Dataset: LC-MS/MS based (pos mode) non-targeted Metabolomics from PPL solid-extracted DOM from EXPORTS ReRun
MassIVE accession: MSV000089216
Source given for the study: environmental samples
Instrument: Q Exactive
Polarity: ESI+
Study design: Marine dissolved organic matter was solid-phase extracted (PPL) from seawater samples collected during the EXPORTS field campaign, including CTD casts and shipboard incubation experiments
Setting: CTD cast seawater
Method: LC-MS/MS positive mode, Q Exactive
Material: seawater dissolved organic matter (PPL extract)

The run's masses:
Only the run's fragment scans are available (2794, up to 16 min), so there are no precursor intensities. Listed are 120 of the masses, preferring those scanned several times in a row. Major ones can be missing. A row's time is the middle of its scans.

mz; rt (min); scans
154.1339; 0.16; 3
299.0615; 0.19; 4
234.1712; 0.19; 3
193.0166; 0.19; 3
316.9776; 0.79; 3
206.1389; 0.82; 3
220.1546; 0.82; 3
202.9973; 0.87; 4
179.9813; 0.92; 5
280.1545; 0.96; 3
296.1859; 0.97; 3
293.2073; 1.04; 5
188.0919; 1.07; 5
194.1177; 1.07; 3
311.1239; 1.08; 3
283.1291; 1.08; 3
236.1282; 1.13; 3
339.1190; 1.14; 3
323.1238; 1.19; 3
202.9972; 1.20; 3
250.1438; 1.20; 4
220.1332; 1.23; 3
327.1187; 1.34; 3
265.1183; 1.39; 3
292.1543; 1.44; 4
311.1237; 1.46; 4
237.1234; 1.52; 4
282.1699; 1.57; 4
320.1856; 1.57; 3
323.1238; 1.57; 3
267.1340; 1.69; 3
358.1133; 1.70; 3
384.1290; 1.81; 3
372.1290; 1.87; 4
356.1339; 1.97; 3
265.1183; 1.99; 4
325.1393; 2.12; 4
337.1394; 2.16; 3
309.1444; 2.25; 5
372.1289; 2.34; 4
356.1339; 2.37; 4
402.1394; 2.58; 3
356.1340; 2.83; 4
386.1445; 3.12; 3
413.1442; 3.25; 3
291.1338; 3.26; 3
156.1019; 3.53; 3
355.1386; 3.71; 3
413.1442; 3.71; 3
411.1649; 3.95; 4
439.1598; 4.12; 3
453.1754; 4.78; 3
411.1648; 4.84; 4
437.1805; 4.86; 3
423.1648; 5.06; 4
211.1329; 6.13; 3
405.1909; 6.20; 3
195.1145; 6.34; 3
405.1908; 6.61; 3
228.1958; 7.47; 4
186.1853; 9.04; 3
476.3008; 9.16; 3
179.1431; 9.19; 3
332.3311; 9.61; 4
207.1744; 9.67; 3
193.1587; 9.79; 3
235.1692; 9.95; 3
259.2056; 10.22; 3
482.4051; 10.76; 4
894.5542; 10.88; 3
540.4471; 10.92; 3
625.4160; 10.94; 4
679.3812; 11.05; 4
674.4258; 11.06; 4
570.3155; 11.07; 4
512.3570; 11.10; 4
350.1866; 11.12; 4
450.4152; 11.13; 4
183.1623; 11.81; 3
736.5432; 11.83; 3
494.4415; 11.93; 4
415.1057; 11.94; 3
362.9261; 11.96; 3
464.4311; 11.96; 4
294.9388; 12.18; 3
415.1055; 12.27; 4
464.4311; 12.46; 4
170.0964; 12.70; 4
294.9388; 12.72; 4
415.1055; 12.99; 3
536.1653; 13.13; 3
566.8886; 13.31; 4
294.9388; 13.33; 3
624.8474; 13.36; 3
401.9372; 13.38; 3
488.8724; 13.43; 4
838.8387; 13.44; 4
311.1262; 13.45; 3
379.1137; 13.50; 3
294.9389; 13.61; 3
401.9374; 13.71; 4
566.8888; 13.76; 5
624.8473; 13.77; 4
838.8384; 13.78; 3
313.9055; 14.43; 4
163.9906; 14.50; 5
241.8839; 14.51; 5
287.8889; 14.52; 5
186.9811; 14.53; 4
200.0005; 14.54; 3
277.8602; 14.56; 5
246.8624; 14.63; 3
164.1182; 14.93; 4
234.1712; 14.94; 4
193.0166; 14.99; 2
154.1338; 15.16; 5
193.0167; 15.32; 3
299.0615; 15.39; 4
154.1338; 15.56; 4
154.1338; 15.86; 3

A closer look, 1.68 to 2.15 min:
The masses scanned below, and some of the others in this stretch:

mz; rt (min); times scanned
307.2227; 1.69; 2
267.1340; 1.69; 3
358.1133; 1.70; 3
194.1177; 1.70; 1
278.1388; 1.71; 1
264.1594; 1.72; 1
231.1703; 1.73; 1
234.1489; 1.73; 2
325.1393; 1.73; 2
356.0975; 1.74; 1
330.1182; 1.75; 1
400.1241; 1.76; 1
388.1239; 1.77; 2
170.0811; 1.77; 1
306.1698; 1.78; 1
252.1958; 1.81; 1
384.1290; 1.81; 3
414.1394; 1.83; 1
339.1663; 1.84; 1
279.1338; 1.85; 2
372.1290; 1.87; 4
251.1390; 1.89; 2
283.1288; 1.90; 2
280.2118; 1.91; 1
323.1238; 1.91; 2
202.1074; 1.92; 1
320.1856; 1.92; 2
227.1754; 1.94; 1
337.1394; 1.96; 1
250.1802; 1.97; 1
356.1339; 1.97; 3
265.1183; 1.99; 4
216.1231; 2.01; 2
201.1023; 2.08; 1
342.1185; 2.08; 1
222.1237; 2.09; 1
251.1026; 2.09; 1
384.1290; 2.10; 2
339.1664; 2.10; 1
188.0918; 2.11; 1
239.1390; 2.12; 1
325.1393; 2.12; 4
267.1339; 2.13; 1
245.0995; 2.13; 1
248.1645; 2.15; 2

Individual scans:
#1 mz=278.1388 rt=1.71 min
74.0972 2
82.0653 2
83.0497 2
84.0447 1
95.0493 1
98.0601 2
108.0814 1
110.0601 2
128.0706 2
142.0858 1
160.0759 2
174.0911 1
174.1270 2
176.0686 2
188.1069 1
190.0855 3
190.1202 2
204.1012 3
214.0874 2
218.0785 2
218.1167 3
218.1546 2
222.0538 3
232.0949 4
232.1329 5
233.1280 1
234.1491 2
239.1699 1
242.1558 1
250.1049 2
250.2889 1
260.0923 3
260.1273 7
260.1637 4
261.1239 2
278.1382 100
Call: Ion C15H20NO4+, likely [M+H]+ of C15H19NO4; structure open.

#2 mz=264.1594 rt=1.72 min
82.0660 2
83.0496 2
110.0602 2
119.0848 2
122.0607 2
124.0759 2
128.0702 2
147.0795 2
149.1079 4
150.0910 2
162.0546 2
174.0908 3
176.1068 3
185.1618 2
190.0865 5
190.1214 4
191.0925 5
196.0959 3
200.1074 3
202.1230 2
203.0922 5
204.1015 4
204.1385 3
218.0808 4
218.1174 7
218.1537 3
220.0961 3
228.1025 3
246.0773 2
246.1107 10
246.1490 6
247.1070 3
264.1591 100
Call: Ion C15H22NO3+, likely [M+H]+ of C15H21NO3; structure open.

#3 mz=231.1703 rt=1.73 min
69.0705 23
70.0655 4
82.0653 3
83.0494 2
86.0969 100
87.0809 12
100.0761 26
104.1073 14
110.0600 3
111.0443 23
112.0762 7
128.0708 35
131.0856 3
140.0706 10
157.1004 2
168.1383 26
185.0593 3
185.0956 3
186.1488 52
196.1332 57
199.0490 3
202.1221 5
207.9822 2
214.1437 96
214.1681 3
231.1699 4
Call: Ion C11H23N2O3+, likely [M+H]+ of C11H22N2O3; structure open. Likely class: Fatty Acyls.
Peaks: 231.1699 C11H23N2O3+ (precursor) | 214.1437 C11H20NO3+ | 196.1332 C11H18NO2+ | 186.1488 C10H20NO2+ | 168.1383 C10H18NO+ | 128.0708 C6H10NO2+ | 112.0762 C6H10NO+ | 111.0443 C6H7O2+ | 104.1073 C5H14NO+ | 100.0761 C5H10NO+ | 87.0809 C5H11O+ | 86.0969 C5H12N+ | 69.0705 C5H9+
Structure candidates for C11H22N2O3 [M+H]+, most likely first: NC(=O)CCCCC(=O)NCCCCCO (in silico), p=0.14 | none of these, p=0.86

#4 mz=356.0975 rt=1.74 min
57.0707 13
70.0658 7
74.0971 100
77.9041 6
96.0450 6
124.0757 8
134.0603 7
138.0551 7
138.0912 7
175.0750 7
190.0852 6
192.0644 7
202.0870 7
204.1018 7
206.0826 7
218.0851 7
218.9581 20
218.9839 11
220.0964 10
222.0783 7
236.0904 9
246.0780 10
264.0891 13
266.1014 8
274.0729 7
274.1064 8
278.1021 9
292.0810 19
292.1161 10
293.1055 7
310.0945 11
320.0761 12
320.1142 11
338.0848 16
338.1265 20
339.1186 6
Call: Best ion formula, uncertain: C15H18NO9+.

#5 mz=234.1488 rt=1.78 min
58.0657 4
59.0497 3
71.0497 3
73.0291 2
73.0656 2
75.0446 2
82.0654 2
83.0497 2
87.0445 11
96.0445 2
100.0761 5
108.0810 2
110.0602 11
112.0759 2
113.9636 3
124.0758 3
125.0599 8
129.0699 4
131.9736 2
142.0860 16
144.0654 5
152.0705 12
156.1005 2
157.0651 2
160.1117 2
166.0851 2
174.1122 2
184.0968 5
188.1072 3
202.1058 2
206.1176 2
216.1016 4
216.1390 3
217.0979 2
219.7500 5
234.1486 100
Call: Ion formula C14H20NO2+; adduct and structure open.
Peaks: 234.1486 C14H20NO2+ (precursor) | 216.1390 C14H18NO+ | 206.1176 C12H16NO2+ | 188.1072 C12H14NO+ | 160.1117 C11H14N+ | 157.0651 C11H9O+ | 152.0705 C8H10NO2+ | 142.0860 C7H12NO2+ | 129.0699 C10H9+ | 125.0599 C7H9O2+ | 124.0758 C7H10NO+ | 112.0759 C6H10NO+ | 110.0602 C6H8NO+ | 108.0810 C7H10N+ | 100.0761 C5H10NO+ | 96.0445 C5H6NO+ | 87.0445 C4H7O2+ | 83.0497 C5H7O+ | 82.0654 C5H8N+ | 75.0446 C3H7O2+ | 73.0656 C4H9O+ | 73.0291 C3H5O2+ | 71.0497 C4H7O+ | 59.0497 C3H7O+ | 58.0657 C3H8N+

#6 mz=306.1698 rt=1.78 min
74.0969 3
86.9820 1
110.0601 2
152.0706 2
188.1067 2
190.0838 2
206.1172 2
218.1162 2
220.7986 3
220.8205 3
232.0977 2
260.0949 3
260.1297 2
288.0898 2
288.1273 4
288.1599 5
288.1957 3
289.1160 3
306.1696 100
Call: Best ion formula, uncertain: C17H24NO4+.

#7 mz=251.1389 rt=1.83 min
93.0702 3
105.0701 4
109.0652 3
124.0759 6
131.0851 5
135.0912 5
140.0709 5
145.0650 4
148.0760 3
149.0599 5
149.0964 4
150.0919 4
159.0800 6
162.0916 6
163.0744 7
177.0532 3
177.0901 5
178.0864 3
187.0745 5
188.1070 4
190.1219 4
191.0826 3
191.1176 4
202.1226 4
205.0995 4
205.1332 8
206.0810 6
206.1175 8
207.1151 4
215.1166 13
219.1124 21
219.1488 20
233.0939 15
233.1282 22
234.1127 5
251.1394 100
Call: Ion formula C13H19N2O3+; adduct and structure open.
Peaks: 251.1394 C13H19N2O3+ (precursor) | 234.1127 C13H16NO3+ | 233.1282 C13H17N2O2+ | 206.1175 C12H16NO2+ | 206.0810 C11H12NO3+ | 191.1176 C11H15N2O+ | 191.0826 C10H11N2O2+ | 188.1070 C12H14NO+ | 178.0864 C10H12NO2+ | 162.0916 C10H12NO+ | 159.0800 C11H11O+ | 150.0919 C9H12NO+ | 149.0964 C10H13O+ | 149.0599 C9H9O2+ | 148.0760 C9H10NO+ | 145.0650 C10H9O+ | 140.0709 C7H10NO2+ | 135.0912 C8H11N2+ | 131.0851 C10H11+ | 124.0759 C7H10NO+ | 109.0652 C7H9O+ | 105.0701 C8H9+ | 93.0702 C7H9+
Structure candidates for C13H18N2O3 [M+H]+, most likely first: Cladosin C (major tautomer), CC(C)=C1NC(=O)C(C(=N)C=CCC(C)O)=C1O, p=0.10 | none of these, p=0.90

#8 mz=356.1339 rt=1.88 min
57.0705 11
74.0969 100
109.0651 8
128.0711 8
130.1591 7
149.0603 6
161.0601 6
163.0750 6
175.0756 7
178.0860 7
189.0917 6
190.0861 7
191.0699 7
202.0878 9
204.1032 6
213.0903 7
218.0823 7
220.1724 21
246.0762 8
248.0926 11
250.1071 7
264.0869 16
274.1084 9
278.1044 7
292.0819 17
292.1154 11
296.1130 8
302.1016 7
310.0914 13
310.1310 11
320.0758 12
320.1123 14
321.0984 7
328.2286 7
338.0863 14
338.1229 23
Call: Ion formula C16H22NO8+; adduct and structure open.
Peaks: 321.0984 C16H17O7+ | 296.1130 C14H18NO6+ | 292.0819 C14H14NO6+ | 274.1084 C15H16NO4+ | 264.0869 C13H14NO5+ | 248.0926 C13H14NO4+ | 246.0762 C13H12NO4+ | 218.0823 C12H12NO3+ | 204.1032 C12H14NO2+ | 202.0878 C12H12NO2+ | 191.0699 C11H11O3+ | 190.0861 C11H12NO2+ | 189.0917 C12H13O2+ | 178.0860 C10H12NO2+ | 175.0756 C11H11O2+ | 163.0750 C10H11O2+ | 161.0601 C10H9O2+ | 149.0603 C9H9O2+ | 128.0711 C6H10NO2+ | 109.0651 C7H9O+ | 74.0969 C4H12N+ | 57.0705 C4H9+

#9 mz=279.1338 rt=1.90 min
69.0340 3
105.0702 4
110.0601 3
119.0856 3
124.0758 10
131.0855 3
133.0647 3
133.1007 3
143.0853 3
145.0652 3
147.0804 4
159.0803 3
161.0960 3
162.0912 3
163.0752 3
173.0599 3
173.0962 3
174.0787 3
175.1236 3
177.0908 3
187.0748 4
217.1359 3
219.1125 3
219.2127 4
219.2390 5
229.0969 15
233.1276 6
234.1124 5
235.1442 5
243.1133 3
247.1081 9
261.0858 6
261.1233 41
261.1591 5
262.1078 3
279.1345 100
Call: Ion formula C14H19N2O4+; adduct and structure open.
Peaks: 279.1345 C14H19N2O4+ (precursor) | 262.1078 C14H16NO4+ | 261.1233 C14H17N2O3+ | 247.1081 C13H15N2O3+ | 243.1133 C14H15N2O2+ | 235.1442 C13H19N2O2+ | 234.1124 C13H16NO3+ | 229.0969 C13H13N2O2+ | 177.0908 C11H13O2+ | 175.1236 C11H15N2+ | 173.0962 C12H13O+ | 173.0599 C11H9O2+ | 163.0752 C10H11O2+ | 162.0912 C10H12NO+ | 161.0960 C11H13O+ | 159.0803 C11H11O+ | 147.0804 C10H11O+ | 145.0652 C10H9O+ | 143.0853 C11H11+ | 133.1007 C10H13+ | 133.0647 C9H9O+ | 131.0855 C10H11+ | 124.0758 C7H10NO+ | 119.0856 C9H11+ | 110.0601 C6H8NO+ | 105.0702 C8H9+ | 69.0340 C4H5O+

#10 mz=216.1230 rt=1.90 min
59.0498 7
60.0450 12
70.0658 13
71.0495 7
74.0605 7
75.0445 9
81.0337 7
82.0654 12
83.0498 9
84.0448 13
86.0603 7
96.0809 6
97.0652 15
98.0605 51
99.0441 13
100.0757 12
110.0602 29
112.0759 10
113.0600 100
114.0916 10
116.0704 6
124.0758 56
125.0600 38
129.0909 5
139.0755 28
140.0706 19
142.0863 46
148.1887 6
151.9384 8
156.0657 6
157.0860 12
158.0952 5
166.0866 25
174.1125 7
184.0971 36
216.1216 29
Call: Ion formula C10H18NO4+; adduct and structure open.
Peaks: 216.1216 C10H18NO4+ (precursor) | 184.0971 C9H14NO3+ | 174.1125 C8H16NO3+ | 166.0866 C9H12NO2+ | 157.0860 C8H13O3+ | 156.0657 C7H10NO3+ | 142.0863 C7H12NO2+ | 140.0706 C7H10NO2+ | 139.0755 C8H11O2+ | 129.0909 C7H13O2+ | 125.0600 C7H9O2+ | 124.0758 C7H10NO+ | 116.0704 C5H10NO2+ | 114.0916 C6H12NO+ | 113.0600 C6H9O2+ | 112.0759 C6H10NO+ | 110.0602 C6H8NO+ | 100.0757 C5H10NO+ | 99.0441 C5H7O2+ | 98.0605 C5H8NO+ | 97.0652 C6H9O+ | 96.0809 C6H10N+ | 86.0603 C4H8NO+ | 84.0448 C4H6NO+ | 83.0498 C5H7O+ | 82.0654 C5H8N+ | 81.0337 C5H5O+ | 75.0445 C3H7O2+ | 74.0605 C3H8NO+ | 71.0495 C4H7O+ | 70.0658 C4H8N+ | 60.0450 C2H6NO+ | 59.0498 C3H7O+

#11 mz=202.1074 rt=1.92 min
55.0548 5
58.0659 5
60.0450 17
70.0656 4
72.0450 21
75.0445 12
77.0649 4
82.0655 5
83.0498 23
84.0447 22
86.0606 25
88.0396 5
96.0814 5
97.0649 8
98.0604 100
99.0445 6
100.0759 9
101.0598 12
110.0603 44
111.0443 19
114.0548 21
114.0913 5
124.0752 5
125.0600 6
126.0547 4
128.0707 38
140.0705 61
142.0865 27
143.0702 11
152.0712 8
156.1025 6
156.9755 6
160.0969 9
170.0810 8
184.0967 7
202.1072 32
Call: Ion formula C9H16NO4+; adduct and structure open.
Peaks: 202.1072 C9H16NO4+ (precursor) | 184.0967 C9H14NO3+ | 170.0810 C8H12NO3+ | 160.0969 C7H14NO3+ | 156.1025 C8H14NO2+ | 152.0712 C8H10NO2+ | 143.0702 C7H11O3+ | 142.0865 C7H12NO2+ | 140.0705 C7H10NO2+ | 128.0707 C6H10NO2+ | 126.0547 C6H8NO2+ | 125.0600 C7H9O2+ | 124.0752 C7H10NO+ | 114.0913 C6H12NO+ | 114.0548 C5H8NO2+ | 111.0443 C6H7O2+ | 110.0603 C6H8NO+ | 101.0598 C5H9O2+ | 100.0759 C5H10NO+ | 99.0445 C5H7O2+ | 98.0604 C5H8NO+ | 97.0649 C6H9O+ | 96.0814 C6H10N+ | 88.0396 C3H6NO2+ | 86.0606 C4H8NO+ | 84.0447 C4H6NO+ | 83.0498 C5H7O+ | 82.0655 C5H8N+ | 75.0445 C3H7O2+ | 72.0450 C3H6NO+ | 70.0656 C4H8N+ | 60.0450 C2H6NO+ | 58.0659 C3H8N+ | 55.0548 C4H7+

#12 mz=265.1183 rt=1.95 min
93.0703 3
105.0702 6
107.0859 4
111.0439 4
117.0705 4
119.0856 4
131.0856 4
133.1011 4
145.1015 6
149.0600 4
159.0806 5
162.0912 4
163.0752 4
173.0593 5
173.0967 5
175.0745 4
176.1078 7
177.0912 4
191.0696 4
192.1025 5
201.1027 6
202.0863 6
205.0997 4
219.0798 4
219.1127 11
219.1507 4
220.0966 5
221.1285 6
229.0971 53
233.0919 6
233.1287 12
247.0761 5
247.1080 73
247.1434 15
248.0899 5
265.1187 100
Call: Ion formula C13H17N2O4+; adduct and structure open.
Peaks: 265.1187 C13H17N2O4+ (precursor) | 247.1080 C13H15N2O3+ | 233.0919 C12H13N2O3+ | 229.0971 C13H13N2O2+ | 221.1285 C12H17N2O2+ | 220.0966 C12H14NO3+ | 219.1127 C12H15N2O2+ | 202.0863 C12H12NO2+ | 201.1027 C12H13N2O+ | 192.1025 C11H14NO2+ | 177.0912 C11H13O2+ | 176.1078 C11H14NO+ | 173.0967 C12H13O+ | 173.0593 C11H9O2+ | 163.0752 C10H11O2+ | 162.0912 C10H12NO+ | 159.0806 C11H11O+ | 149.0600 C9H9O2+ | 145.1015 C11H13+ | 133.1011 C10H13+ | 131.0856 C10H11+ | 119.0856 C9H11+ | 117.0705 C9H9+ | 111.0439 C6H7O2+ | 107.0859 C8H11+ | 105.0702 C8H9+ | 93.0703 C7H9+

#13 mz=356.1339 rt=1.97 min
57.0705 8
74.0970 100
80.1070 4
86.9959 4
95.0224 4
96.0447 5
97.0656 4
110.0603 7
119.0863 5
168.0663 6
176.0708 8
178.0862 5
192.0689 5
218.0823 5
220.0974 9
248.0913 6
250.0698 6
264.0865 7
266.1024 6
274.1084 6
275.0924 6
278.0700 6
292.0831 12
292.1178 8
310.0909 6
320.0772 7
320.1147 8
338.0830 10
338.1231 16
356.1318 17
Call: Ion formula C16H22NO8+; adduct and structure open.
Peaks: 356.1318 C16H22NO8+ (precursor) | 320.1147 C16H18NO6+ | 292.0831 C14H14NO6+ | 275.0924 C15H15O5+ | 274.1084 C15H16NO4+ | 266.1024 C13H16NO5+ | 264.0865 C13H14NO5+ | 220.0974 C12H14NO3+ | 218.0823 C12H12NO3+ | 178.0862 C10H12NO2+ | 176.0708 C10H10NO2+ | 168.0663 C8H10NO3+ | 119.0863 C9H11+ | 110.0603 C6H8NO+ | 97.0656 C6H9O+ | 96.0447 C5H6NO+ | 74.0970 C4H12N+ | 57.0705 C4H9+

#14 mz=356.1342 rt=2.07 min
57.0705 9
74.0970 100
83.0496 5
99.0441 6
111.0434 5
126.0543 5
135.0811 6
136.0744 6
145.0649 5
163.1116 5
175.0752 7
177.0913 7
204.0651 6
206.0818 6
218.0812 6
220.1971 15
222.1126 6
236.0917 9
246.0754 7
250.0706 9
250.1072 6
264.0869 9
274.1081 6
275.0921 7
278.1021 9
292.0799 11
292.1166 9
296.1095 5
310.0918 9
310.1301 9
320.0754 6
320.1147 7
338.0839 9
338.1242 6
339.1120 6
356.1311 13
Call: Ion formula C16H22NO8+; adduct and structure open.
Peaks: 356.1311 C16H22NO8+ (precursor) | 338.1242 C16H20NO7+ | 320.1147 C16H18NO6+ | 310.1301 C15H20NO6+ | 275.0921 C15H15O5+ | 274.1081 C15H16NO4+ | 264.0869 C13H14NO5+ | 250.1072 C13H16NO4+ | 236.0917 C12H14NO4+ | 222.1126 C12H16NO3+ | 218.0812 C12H12NO3+ | 206.0818 C11H12NO3+ | 177.0913 C11H13O2+ | 175.0752 C11H11O2+ | 163.1116 C11H15O+ | 145.0649 C10H9O+ | 135.0811 C9H11O+ | 111.0434 C6H7O2+ | 99.0441 C5H7O2+ | 83.0496 C5H7O+ | 74.0970 C4H12N+ | 57.0705 C4H9+

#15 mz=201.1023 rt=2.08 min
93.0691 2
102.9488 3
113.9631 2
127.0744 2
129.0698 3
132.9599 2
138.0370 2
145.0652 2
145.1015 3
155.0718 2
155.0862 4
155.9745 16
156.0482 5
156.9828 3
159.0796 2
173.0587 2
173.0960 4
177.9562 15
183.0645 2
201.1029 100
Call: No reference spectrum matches. No formula scored well. By mass alone: 155.0862 C12H11+, 145.1015 C11H13+, 129.0698 C10H9+.

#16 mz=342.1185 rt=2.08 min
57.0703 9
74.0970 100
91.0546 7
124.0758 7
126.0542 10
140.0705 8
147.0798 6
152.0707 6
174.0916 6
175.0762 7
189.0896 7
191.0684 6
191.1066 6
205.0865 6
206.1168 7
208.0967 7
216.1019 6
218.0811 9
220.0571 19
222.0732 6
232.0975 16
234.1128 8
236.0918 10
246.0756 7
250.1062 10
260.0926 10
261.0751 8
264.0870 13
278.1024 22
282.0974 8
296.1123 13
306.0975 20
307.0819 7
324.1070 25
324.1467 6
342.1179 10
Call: Ion C15H20NO8+, likely [M+H]+ of C15H19NO8; structure open.
Peaks: 342.1179 C15H20NO8+ (precursor) | 307.0819 C15H15O7+ | 306.0975 C15H16NO6+ | 282.0974 C13H16NO6+ | 278.1024 C14H16NO5+ | 264.0870 C13H14NO5+ | 260.0926 C14H14NO4+ | 236.0918 C12H14NO4+ | 234.1128 C13H16NO3+ | 232.0975 C13H14NO3+ | 218.0811 C12H12NO3+ | 216.1019 C13H14NO2+ | 208.0967 C11H14NO3+ | 205.0865 C12H13O3+ | 191.1066 C12H15O2+ | 175.0762 C11H11O2+ | 174.0916 C11H12NO+ | 152.0707 C8H10NO2+ | 140.0705 C7H10NO2+ | 124.0758 C7H10NO+ | 91.0546 C7H7+ | 74.0970 C4H12N+ | 57.0703 C4H9+

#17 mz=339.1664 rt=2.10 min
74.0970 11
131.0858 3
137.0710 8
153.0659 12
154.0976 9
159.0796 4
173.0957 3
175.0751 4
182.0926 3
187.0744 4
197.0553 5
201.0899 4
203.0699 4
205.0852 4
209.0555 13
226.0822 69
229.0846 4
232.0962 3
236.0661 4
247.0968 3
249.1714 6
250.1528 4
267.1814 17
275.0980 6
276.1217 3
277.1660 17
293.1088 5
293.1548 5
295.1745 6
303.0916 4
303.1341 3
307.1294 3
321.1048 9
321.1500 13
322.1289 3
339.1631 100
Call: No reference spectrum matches. No formula scored well. By mass alone: 154.0976 C7H12N3O+, 153.0659 C7H9N2O2+, 137.0710 C7H9N2O+, 74.0970 C4H12N+.

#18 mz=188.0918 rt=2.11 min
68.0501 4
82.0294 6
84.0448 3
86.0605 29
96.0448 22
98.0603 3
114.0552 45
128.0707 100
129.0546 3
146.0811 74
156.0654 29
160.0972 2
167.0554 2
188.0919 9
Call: Ion formula C8H14NO4+; adduct and structure open.
Peaks: 188.0919 C8H14NO4+ (precursor) | 156.0654 C7H10NO3+ | 146.0811 C6H12NO3+ | 128.0707 C6H10NO2+ | 114.0552 C5H8NO2+ | 96.0448 C5H6NO+ | 86.0605 C4H8NO+ | 82.0294 C4H4NO+ | 68.0501 C4H6N+

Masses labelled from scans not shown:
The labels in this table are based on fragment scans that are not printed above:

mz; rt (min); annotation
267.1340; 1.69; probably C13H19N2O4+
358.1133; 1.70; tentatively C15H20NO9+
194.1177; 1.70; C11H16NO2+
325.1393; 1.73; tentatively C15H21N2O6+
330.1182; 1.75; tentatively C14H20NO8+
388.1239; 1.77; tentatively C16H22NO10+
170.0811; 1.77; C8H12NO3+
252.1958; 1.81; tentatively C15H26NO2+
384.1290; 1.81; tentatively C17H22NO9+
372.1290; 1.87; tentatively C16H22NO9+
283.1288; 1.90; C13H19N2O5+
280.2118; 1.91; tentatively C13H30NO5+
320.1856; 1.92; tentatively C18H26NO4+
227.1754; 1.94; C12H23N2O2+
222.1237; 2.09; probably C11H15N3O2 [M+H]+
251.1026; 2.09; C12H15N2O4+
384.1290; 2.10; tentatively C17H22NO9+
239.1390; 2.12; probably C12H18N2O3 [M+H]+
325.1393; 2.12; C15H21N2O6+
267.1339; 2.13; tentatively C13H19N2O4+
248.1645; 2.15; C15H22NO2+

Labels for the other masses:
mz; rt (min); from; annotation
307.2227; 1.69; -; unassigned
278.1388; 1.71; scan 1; probably C15H19NO4 [M+H]+
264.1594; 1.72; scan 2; probably C15H21NO3 [M+H]+
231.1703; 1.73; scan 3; probably C11H22N2O3 [M+H]+
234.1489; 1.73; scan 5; C14H20NO2+
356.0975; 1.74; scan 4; tentatively C15H18NO9+
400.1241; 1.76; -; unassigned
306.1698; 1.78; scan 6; tentatively C17H24NO4+
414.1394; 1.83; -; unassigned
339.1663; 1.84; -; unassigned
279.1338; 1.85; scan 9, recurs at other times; C14H19N2O4+ (perhaps background, or a peak's tail)
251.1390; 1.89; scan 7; C13H19N2O3+
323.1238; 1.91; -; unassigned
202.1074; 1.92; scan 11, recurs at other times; C9H16NO4+ (perhaps background, or a peak's tail)
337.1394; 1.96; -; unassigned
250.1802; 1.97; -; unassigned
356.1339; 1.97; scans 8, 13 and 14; C16H22NO8+
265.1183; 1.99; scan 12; C13H17N2O4+
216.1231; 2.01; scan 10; C10H18NO4+
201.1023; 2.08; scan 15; unassigned
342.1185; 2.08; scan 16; probably C15H19NO8 [M+H]+
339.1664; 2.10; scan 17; unassigned
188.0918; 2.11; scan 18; C8H14NO4+
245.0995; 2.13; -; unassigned